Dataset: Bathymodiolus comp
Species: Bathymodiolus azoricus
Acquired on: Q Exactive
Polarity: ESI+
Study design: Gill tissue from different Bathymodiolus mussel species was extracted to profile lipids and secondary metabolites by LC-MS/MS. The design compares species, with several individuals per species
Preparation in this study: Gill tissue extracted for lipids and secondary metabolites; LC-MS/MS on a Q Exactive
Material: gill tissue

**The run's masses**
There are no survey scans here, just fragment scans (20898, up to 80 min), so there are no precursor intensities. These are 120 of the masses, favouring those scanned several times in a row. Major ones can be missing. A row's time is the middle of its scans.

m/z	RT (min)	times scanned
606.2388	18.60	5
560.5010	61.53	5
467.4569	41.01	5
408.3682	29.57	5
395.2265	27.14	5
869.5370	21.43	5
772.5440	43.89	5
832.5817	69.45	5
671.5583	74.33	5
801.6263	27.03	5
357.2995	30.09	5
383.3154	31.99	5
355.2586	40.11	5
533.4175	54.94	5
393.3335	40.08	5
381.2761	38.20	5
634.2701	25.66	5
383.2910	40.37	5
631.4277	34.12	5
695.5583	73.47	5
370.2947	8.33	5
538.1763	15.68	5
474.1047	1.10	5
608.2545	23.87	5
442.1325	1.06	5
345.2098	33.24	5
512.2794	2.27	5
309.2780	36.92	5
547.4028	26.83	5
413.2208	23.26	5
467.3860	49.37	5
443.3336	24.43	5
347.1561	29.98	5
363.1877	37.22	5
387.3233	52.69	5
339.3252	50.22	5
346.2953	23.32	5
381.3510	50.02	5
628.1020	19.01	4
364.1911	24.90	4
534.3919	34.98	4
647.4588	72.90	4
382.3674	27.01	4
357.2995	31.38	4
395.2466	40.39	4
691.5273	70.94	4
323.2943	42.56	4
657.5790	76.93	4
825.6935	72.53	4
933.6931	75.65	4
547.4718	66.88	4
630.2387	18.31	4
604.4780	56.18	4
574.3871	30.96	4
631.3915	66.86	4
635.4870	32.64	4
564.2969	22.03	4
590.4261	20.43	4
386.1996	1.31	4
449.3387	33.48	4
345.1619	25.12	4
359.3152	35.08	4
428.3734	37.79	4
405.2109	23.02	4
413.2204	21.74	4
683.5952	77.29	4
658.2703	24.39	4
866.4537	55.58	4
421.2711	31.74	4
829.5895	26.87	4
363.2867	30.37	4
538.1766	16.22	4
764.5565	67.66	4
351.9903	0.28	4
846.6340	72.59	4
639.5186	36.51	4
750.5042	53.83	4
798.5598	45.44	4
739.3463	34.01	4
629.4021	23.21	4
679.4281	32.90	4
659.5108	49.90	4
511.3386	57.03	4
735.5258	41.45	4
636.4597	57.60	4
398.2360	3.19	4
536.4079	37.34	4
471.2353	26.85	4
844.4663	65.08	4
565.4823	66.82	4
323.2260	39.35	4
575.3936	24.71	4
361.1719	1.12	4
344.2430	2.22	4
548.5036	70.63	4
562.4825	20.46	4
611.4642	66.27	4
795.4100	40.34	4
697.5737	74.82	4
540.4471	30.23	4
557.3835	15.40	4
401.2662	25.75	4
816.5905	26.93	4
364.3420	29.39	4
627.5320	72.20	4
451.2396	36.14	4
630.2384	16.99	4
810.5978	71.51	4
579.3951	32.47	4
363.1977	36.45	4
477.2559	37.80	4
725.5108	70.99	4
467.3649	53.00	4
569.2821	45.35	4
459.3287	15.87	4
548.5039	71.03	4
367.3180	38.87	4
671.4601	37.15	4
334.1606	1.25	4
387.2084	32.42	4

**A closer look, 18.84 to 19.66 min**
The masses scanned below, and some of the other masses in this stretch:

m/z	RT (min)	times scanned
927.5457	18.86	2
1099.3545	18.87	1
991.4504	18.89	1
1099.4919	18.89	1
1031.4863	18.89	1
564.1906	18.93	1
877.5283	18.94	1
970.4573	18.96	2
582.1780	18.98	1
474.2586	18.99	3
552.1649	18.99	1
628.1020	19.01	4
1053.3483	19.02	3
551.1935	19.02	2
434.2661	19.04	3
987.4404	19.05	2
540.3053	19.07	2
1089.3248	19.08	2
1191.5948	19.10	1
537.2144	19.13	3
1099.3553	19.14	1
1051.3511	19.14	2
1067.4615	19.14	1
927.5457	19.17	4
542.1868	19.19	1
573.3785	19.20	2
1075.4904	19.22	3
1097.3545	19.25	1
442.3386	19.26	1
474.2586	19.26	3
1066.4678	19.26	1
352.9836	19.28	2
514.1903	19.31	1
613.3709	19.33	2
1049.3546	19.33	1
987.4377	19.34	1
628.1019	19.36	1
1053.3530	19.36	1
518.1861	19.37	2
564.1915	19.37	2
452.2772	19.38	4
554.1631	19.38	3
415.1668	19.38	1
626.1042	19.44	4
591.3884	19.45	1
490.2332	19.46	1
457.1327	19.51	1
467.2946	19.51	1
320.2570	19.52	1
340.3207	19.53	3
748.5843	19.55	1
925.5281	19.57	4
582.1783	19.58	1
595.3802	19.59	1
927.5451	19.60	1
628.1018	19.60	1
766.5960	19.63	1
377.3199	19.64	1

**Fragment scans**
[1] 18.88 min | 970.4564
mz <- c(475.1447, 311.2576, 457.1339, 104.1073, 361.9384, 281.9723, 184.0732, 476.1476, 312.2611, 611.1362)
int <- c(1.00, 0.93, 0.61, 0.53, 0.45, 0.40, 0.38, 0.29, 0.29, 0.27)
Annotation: By mass alone: 104.1073 C5H14NO+.

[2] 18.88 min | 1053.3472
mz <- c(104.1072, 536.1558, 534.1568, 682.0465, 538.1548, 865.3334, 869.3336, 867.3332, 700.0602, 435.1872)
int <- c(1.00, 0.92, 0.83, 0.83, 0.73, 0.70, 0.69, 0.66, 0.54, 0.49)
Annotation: By mass alone: 104.1072 C5H14NO+.

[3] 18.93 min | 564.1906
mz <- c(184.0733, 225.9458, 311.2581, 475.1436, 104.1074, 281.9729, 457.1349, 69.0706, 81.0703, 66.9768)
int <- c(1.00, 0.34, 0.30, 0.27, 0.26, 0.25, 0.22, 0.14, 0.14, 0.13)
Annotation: By mass alone: 104.1074 C5H14NO+, 81.0703 C6H9+, 69.0706 C5H9+.

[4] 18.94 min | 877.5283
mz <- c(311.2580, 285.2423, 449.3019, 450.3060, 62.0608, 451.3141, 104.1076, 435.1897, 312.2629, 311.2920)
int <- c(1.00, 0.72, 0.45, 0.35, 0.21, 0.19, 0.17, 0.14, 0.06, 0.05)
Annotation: By mass alone: 104.1076 C5H14NO+, 62.0608 C2H8NO+.

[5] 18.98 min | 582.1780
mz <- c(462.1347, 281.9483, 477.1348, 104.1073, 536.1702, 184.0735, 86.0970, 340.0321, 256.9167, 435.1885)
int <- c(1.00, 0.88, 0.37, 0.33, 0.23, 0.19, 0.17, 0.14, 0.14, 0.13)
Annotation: By mass alone: 104.1073 C5H14NO+, 86.0970 C5H12N+.

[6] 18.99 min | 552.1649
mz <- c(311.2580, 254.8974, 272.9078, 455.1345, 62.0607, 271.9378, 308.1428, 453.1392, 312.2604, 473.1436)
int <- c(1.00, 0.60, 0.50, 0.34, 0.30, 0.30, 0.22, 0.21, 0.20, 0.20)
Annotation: By mass alone: 62.0607 C2H8NO+.

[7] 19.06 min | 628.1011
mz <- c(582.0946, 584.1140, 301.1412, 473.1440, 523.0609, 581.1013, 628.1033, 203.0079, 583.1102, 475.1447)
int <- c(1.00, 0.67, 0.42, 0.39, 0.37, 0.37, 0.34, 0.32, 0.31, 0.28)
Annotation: Losses from the precursor: CO2 to 584.1140.

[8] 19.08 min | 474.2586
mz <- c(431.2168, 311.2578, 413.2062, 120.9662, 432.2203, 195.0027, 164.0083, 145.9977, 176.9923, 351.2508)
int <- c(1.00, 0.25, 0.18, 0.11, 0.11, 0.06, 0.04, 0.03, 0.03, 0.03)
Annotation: Tentatively the lipid LPE 16:1 (C21H42NO7P, [M+Na]+).
Peak formulas, by exact mass: 431.2168 C19H37NaO7P+ (C2H5N lost); 413.2062 C19H35NaO6P+ (C2H7NO lost); 195.0027 C3H9NaO6P+

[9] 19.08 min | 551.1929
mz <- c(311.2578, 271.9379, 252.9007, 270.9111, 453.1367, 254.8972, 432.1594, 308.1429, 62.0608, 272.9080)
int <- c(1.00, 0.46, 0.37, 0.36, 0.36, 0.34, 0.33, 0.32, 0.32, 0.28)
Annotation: By mass alone: 62.0608 C2H8NO+.

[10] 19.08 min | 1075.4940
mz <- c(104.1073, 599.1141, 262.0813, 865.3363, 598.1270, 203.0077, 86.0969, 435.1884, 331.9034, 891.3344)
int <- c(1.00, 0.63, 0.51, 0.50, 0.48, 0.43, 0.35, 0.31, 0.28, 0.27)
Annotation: By mass alone: 104.1073 C5H14NO+, 86.0969 C5H12N+.

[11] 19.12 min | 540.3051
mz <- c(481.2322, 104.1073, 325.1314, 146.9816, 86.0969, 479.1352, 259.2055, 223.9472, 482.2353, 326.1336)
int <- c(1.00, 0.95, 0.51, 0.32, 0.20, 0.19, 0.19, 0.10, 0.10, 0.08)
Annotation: Tentatively the lipid LPC 18:3 (C26H48NO7P, [M+Na]+).
Peak formulas, by exact mass: 481.2322 C23H39NaO7P+ (C3H9N lost); 259.2055 C18H27O+; 146.9816 C2H5NaO4P+; 104.1073 C5H14NO+; 86.0969 C5H12N+

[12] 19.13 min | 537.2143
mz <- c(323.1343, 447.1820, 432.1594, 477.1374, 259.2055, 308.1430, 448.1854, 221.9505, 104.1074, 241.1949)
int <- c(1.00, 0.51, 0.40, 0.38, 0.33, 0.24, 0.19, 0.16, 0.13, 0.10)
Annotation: By mass alone: 104.1074 C5H14NO+.

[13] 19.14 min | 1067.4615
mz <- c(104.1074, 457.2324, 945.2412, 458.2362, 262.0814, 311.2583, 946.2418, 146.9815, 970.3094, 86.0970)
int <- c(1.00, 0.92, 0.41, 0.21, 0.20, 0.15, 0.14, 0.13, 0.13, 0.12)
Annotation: By mass alone: 104.1074 C5H14NO+, 86.0970 C5H12N+.

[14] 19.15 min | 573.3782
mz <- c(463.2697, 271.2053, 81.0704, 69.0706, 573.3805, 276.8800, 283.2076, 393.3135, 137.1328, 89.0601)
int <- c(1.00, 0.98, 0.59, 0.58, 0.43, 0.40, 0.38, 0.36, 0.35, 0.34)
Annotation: Ion C34H53O7+, likely [M+H]+ of C34H52O7; structure open.
Peak formulas, by exact mass: 573.3805 C34H53O7+ precursor; 463.2697 C26H39O7+; 283.2076 C20H27O+; 271.2053 C19H27O+; 137.1328 C10H17+; 81.0704 C6H9+; 69.0706 C5H9+

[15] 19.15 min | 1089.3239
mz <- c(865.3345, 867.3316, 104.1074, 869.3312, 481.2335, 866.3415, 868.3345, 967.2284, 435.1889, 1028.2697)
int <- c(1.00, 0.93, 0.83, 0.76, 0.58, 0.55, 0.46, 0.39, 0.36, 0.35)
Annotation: By mass alone: 104.1074 C5H14NO+.

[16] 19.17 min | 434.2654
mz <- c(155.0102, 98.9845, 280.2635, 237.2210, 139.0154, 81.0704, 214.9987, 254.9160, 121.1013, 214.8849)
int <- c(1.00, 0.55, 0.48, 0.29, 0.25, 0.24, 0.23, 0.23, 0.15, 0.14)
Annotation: By mass alone: 121.1013 C9H13+, 81.0704 C6H9+. Candidate ion formulas, none certain: C21H41NO6P+ 0.29.

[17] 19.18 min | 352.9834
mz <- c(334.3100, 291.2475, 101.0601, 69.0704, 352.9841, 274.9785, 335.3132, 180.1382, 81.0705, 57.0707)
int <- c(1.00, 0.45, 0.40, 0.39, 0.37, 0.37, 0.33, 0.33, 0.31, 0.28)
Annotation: By mass alone: 101.0601 C5H9O2+, 81.0705 C6H9+, 69.0704 C5H9+, 57.0707 C4H9+.

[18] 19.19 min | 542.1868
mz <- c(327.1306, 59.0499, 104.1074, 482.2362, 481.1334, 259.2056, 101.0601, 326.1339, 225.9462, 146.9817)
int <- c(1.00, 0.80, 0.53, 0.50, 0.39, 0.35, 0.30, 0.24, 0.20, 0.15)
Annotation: By mass alone: 104.1074 C5H14NO+, 101.0601 C5H9O2+, 59.0499 C3H7O+.

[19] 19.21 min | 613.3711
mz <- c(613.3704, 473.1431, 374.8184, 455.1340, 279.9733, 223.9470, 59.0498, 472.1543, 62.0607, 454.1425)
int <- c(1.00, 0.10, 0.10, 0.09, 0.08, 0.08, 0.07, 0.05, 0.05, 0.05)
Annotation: By mass alone: 62.0607 C2H8NO+, 59.0498 C3H7O+.

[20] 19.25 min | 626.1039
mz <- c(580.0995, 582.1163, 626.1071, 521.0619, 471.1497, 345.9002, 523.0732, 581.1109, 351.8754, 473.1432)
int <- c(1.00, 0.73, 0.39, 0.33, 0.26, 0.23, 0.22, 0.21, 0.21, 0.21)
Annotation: Losses from the precursor: CO2 to 582.1163, CH2O2 to 580.0995.

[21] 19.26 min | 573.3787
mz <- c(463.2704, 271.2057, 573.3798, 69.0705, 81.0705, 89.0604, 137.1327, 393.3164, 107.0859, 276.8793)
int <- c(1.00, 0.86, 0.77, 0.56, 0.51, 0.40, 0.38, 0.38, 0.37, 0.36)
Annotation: Ion C34H53O7+, likely [M+H]+ of C34H52O7; structure open.
Peak formulas, by exact mass: 573.3798 C34H53O7+ precursor; 463.2704 C26H39O7+; 393.3164 C28H41O+; 271.2057 C19H27O+; 137.1327 C10H17+; 107.0859 C8H11+; 81.0705 C6H9+; 69.0705 C5H9+

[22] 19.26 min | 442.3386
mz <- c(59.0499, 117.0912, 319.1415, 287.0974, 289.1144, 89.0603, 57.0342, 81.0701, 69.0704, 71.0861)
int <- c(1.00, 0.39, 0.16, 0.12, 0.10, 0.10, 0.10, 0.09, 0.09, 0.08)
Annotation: [M+NH4]+ of C21H44O8; probably PPG (7), CC(O)COC(C)COC(C)COC(C)COC(C)COC(C)COC(C)CO or a near isomer. Class: Organooxygen compounds.
Ranked candidates for C21H44O8 [M+NH4]+: PPG (7), CC(O)COC(C)COC(C)COC(C)COC(C)COC(C)COC(C)CO 0.31; CC(O)COCC(C)OCC(C)OCC(C)OCC(C)OCC(C)OCC(C)O 0.06; not listed 0.63
Peak formulas, by exact mass: 117.0912 C6H13O2+; 89.0603 C4H9O2+; 81.0701 C6H9+; 71.0861 C5H11+; 69.0704 C5H9+; 59.0499 C3H7O+; 57.0342 C3H5O+

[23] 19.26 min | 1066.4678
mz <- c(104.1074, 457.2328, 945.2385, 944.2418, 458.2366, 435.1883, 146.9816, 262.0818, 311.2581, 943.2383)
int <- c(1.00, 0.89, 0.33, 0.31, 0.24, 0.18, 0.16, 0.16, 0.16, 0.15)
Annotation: By mass alone: 104.1074 C5H14NO+.

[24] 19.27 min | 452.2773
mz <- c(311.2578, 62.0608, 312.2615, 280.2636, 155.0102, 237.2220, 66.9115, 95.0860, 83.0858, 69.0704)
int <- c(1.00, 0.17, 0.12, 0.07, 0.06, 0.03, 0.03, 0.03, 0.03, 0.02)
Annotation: lysophosphatidylethanolamine; LPE 16:1; C21H42NO7P; [M+H]+.
Peak formulas, by exact mass: 311.2578 C19H35O3+; 280.2636 C18H34NO+; 155.0102 C3H8O5P+; 62.0608 C2H8NO+

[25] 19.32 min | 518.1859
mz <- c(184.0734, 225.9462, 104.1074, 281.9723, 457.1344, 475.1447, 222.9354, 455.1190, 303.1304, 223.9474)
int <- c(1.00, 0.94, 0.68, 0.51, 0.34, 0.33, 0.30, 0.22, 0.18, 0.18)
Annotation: By mass alone: 104.1074 C5H14NO+.

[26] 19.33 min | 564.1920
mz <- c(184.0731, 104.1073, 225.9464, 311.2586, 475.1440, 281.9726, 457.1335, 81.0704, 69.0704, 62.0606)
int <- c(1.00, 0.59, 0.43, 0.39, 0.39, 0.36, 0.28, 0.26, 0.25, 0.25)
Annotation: Precursor ion composition C23H34NO15+; no structure assigned.
Peak formulas, by exact mass: 475.1440 C20H27O13+ (C3H7NO2 lost); 457.1335 C20H25O12+; 281.9726 C6H4NO12+; 81.0704 C6H9+; 69.0704 C5H9+

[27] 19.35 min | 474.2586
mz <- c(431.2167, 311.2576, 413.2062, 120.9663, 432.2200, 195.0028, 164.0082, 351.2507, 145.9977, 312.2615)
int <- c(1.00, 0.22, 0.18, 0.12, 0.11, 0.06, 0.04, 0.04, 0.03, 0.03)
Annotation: The ion is C21H42NNaO7P+. Class: Glycerophospholipids.
Peak formulas, by exact mass: 431.2167 C19H37NaO7P+ (C2H5N lost); 413.2062 C19H35NaO6P+ (C2H7NO lost); 195.0028 C3H9NaO6P+

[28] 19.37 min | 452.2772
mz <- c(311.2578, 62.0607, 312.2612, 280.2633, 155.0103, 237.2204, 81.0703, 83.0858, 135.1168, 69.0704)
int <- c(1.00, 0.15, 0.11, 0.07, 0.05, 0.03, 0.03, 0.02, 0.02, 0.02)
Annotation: [M+H]+ of LPE 16:1, C21H42NO7P (rule-based lipid annotation).
Peak formulas, by exact mass: 311.2578 C19H35O3+; 280.2633 C18H34NO+; 155.0103 C3H8O5P+; 62.0607 C2H8NO+

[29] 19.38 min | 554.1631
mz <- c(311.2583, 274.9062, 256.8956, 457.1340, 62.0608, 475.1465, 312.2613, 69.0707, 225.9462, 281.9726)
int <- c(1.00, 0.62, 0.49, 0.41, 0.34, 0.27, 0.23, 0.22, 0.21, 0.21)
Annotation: By mass alone: 69.0707 C5H9+, 62.0608 C2H8NO+.

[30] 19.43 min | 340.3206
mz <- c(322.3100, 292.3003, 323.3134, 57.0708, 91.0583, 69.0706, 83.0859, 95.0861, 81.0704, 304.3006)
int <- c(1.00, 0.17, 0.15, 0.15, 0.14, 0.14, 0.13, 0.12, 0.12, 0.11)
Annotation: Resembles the [M+H]+ spectrum of SPB 17:1;O2 (m/z 286.2741); the precursor differs by +C4H6. So [M+H]+ of C21H41NO2. The scaffold is a hypothesis.
Peak formulas, by exact mass: 322.3100 C21H40NO+ (H2O lost); 304.3006 C21H38N+ (2 H2O lost); 292.3003 C20H38N+ (CH4O2 lost); 95.0861 C7H11+; 83.0859 C6H11+; 81.0704 C6H9+; 69.0706 C5H9+; 57.0708 C4H9+

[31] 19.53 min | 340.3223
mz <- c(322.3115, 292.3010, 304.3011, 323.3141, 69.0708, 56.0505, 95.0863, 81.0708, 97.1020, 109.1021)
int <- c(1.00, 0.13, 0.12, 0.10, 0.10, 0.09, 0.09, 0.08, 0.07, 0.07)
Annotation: Ion C21H42NO2+, likely [M+H]+ of C21H41NO2; structure open.
Peak formulas, by exact mass: 322.3115 C21H40NO+ (H2O lost); 304.3011 C21H38N+ (2 H2O lost); 292.3010 C20H38N+ (CH4O2 lost); 109.1021 C8H13+; 97.1020 C7H13+; 95.0863 C7H11+; 81.0708 C6H9+; 69.0708 C5H9+; 56.0505 C3H6N+

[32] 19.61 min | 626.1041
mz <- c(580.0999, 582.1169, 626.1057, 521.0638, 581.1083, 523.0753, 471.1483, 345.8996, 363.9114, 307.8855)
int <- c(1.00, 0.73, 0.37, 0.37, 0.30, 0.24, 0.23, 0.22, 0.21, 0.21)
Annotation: Losses from the precursor: CO2 to 582.1169, CH2O2 to 580.0999.

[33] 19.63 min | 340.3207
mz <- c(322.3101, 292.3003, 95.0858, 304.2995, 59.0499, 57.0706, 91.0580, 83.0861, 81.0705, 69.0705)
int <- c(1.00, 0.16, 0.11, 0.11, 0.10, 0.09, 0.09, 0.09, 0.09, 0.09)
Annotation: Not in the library, but it fragments like SPB 17:1;O2 offset by +54.0470 = +C4H6. Formula C21H41NO2, [M+H]+. The scaffold is a hypothesis.
Peak formulas, by exact mass: 322.3101 C21H40NO+ (H2O lost); 304.2995 C21H38N+ (2 H2O lost); 292.3003 C20H38N+ (CH4O2 lost); 95.0858 C7H11+; 83.0861 C6H11+; 81.0705 C6H9+; 69.0705 C5H9+; 57.0706 C4H9+

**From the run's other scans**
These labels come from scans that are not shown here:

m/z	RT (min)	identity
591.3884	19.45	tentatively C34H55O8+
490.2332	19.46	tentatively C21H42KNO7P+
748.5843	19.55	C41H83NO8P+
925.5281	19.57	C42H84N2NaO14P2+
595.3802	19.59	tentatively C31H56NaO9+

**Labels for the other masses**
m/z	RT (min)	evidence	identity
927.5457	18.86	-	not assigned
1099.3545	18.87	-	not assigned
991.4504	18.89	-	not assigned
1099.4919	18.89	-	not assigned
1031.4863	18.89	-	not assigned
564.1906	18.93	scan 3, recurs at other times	not assigned (perhaps background, or a peak's tail)
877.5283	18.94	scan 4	not assigned
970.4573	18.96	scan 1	not assigned
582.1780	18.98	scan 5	not assigned
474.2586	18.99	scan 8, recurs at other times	tentatively LPE 16:1, C21H42NO7P [M+Na]+ (perhaps background, or a peak's tail)
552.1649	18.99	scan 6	not assigned
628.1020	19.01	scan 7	not assigned
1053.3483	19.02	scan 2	not assigned
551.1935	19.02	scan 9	not assigned
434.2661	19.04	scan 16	not assigned
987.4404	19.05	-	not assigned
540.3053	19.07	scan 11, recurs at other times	tentatively LPC 18:3, C26H48NO7P [M+Na]+ (perhaps background, or a peak's tail)
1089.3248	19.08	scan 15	not assigned
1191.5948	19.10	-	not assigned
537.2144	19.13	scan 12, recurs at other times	not assigned (perhaps background, or a peak's tail)
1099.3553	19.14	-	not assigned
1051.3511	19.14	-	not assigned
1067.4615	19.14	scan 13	not assigned
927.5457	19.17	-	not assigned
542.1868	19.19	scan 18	not assigned
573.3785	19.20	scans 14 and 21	probably C34H52O7 [M+H]+
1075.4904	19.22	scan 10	not assigned
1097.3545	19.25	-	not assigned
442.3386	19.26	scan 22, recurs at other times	likely PPG (7) or an isomer, C21H44O8 [M+NH4]+, usually a lab contaminant (perhaps background, or a peak's tail)
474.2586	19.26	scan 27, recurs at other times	C21H42NNaO7P+ (perhaps background, or a peak's tail)
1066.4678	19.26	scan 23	not assigned
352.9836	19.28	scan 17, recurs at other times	not assigned (perhaps background, or a peak's tail)
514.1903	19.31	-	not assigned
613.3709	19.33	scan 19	not assigned
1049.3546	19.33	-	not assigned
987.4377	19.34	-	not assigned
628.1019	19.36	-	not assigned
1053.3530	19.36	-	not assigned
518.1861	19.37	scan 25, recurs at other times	not assigned (perhaps background, or a peak's tail)
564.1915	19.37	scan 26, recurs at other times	C23H34NO15+ (perhaps background, or a peak's tail)
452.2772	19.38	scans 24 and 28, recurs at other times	LPE 16:1, C21H42NO7P [M+H]+ (perhaps background, or a peak's tail)
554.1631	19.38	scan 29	not assigned
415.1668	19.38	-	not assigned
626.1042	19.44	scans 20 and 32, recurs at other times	not assigned (perhaps background, or a peak's tail)
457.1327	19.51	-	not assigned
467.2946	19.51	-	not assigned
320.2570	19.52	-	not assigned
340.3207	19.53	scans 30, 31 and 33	probably C21H41NO2 [M+H]+
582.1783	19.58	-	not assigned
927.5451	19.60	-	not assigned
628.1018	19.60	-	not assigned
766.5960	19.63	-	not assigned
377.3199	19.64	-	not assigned